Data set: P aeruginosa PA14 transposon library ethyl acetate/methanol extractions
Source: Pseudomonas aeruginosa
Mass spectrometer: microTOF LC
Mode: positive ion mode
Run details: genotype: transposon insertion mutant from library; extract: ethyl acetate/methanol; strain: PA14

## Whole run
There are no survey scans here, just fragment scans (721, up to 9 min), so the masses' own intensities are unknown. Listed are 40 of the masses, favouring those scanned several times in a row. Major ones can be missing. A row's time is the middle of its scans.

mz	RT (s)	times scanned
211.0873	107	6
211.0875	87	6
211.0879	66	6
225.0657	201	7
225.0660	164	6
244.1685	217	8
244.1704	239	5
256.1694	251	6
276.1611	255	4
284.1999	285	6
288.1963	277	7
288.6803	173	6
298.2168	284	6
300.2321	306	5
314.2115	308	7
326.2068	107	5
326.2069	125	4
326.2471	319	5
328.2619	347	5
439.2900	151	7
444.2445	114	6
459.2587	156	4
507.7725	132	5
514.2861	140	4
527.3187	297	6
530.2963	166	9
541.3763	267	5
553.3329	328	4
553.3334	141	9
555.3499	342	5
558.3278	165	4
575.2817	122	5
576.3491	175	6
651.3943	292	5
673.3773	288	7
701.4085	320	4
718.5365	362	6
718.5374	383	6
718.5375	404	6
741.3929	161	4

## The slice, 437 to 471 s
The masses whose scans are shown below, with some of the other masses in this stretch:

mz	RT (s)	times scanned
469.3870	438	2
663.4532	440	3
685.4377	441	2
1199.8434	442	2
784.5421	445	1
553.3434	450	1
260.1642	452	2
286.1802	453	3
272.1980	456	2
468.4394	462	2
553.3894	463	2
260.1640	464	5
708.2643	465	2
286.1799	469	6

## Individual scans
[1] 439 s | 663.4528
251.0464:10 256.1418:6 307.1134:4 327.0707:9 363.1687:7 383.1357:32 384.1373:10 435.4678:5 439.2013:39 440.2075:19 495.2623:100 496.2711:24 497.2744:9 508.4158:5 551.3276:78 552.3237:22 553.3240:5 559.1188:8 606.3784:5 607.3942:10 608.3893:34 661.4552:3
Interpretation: [M+H]+ of C42H63O4P, probably Tris(2,4-di-tert-butylphenyl)phosphate, CC(C)(C)c1ccc(OP(=O)(Oc2ccc(C(C)(C)C)cc2C(C)(C)C)Oc2ccc(C(C)(C)C)cc2C(C)(C)C)c(C(C)(C)C)c1. Confidence 0.83. Class: Organic phosphoric acids and derivatives.
Candidates for C42H63O4P [M+H]+, with the chance of each:
  Tris(2,4-di-tert-butylphenyl)phosphate, CC(C)(C)c1ccc(OP(=O)(Oc2ccc(C(C)(C)C)cc2C(C)(C)C)Oc2ccc(C(C)(C)C)cc2C(C)(C)C)c(C(C)(C)C)c1 (83%)
  something else (17%)
Peak formulas, by exact mass:
  363.1687 C20H28O4P+
  439.2013 C26H32O4P+
  495.2623 C30H40O4P+
  551.3276 C34H48O4P+
  607.3942 C38H56O4P+ (loss of C4H8)

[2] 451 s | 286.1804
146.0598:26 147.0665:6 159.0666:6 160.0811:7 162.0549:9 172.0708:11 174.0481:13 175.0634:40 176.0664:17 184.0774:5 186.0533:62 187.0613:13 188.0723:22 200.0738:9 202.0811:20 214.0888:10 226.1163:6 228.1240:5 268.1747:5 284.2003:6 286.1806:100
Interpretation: Likely calcium adduct ion: CaC15H29NNa+. Confidence 0.79.

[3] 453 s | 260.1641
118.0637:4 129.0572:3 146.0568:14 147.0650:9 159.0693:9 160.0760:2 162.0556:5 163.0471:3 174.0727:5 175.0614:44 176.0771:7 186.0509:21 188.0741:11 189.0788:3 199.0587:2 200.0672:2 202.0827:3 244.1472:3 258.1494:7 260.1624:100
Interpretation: C16H22NO2+; most likely C16H21NO2 as [M+H]+. No structure assigned.

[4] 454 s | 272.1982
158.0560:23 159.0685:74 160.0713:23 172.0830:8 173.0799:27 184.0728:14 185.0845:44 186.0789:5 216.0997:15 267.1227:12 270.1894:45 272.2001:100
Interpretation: Likely magnesium adduct ion: MgC13H27N3Na+. This scan alone may not settle the call. Confidence 0.61.

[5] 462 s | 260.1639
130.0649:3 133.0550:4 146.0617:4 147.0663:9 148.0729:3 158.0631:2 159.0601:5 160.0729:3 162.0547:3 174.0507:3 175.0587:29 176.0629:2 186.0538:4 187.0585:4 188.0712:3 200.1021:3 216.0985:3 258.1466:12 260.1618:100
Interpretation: Best ion formula, uncertain: C16H22NO2+. This scan alone may not settle the call.

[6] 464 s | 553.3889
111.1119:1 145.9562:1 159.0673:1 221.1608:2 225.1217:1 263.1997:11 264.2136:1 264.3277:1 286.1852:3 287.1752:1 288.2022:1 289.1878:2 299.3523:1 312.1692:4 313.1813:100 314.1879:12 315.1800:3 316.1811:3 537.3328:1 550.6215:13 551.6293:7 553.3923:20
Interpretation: Best ion formula, uncertain: C30H58NaO5S+. Confidence 0.71.
Candidates for C30H58O5S [M+Na]+, with the chance of each:
  Didodecyl 3,3'-sulphinylbispropionate, CCCCCCCCCCCCOC(=O)CC[S+]([O-])CCC(=O)OCCCCCCCCCCCC (37%)
  something else (63%)

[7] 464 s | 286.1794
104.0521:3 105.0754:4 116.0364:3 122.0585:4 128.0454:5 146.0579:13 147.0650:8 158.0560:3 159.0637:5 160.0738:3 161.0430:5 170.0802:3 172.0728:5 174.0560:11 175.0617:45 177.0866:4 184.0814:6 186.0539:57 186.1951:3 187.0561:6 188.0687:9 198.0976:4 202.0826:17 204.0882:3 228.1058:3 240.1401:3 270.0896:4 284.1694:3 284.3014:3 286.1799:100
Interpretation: C18H24NO2+; most likely C18H23NO2 as [M+H]+. No structure assigned. Confidence 0.81. Class: Quinolines and derivatives. This scan alone may not settle the call.
Peak formulas, by exact mass:
  122.0585 C7H8NO+
  160.0738 C10H10NO+
  174.0560 C10H8NO2+
  186.0539 C11H8NO2+
  188.0687 C11H10NO2+ (loss of C7H14)
  240.1401 C16H18NO+ (loss of C2H6O)
  286.1799 C18H24NO2+ precursor

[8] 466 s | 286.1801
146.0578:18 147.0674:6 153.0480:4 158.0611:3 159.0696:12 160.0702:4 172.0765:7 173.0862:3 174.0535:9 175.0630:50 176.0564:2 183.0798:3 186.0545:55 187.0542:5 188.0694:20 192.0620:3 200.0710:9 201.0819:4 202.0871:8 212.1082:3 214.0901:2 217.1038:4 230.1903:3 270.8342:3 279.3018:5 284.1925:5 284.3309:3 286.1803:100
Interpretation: Likely calcium adduct ion: CaC15H29NNa+. Confidence 0.79.

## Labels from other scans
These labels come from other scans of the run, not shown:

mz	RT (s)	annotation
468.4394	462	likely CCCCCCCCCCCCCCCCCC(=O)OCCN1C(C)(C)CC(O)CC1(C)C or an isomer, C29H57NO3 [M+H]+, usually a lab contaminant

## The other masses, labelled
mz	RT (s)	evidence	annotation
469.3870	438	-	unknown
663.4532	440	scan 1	likely Tris(2,4-di-tert-butylphenyl)phosphate, C42H63O4P [M+H]+, usually a lab contaminant
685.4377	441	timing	probably [M+Na]+ of the molecule that gives 663.4532 (likely Tris(2,4-di-tert-butylphenyl)phosphate), usually a lab contaminant
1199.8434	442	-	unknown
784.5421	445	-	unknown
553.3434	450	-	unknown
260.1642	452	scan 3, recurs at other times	probably C16H21NO2 [M+H]+ (perhaps background, or a peak's tail)
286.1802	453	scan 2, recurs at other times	probably a calcium adduct ion (perhaps background, or a peak's tail)
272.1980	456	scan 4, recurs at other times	probably a magnesium adduct ion (perhaps background, or a peak's tail)
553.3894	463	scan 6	tentatively C30H58NaO5S+
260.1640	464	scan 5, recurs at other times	tentatively C16H22NO2+ (perhaps background, or a peak's tail)
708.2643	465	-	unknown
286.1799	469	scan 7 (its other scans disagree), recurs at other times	probably C18H23NO2 [M+H]+ (perhaps background, or a peak's tail)

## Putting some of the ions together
- At 440 s, 2 masses probably come from one molecule, likely Tris(2,4-di-tert-butylphenyl)phosphate (C42H63O4P), usually a lab contaminant: 663.4532 [M+H]+ and 685.4377 [M+Na]+.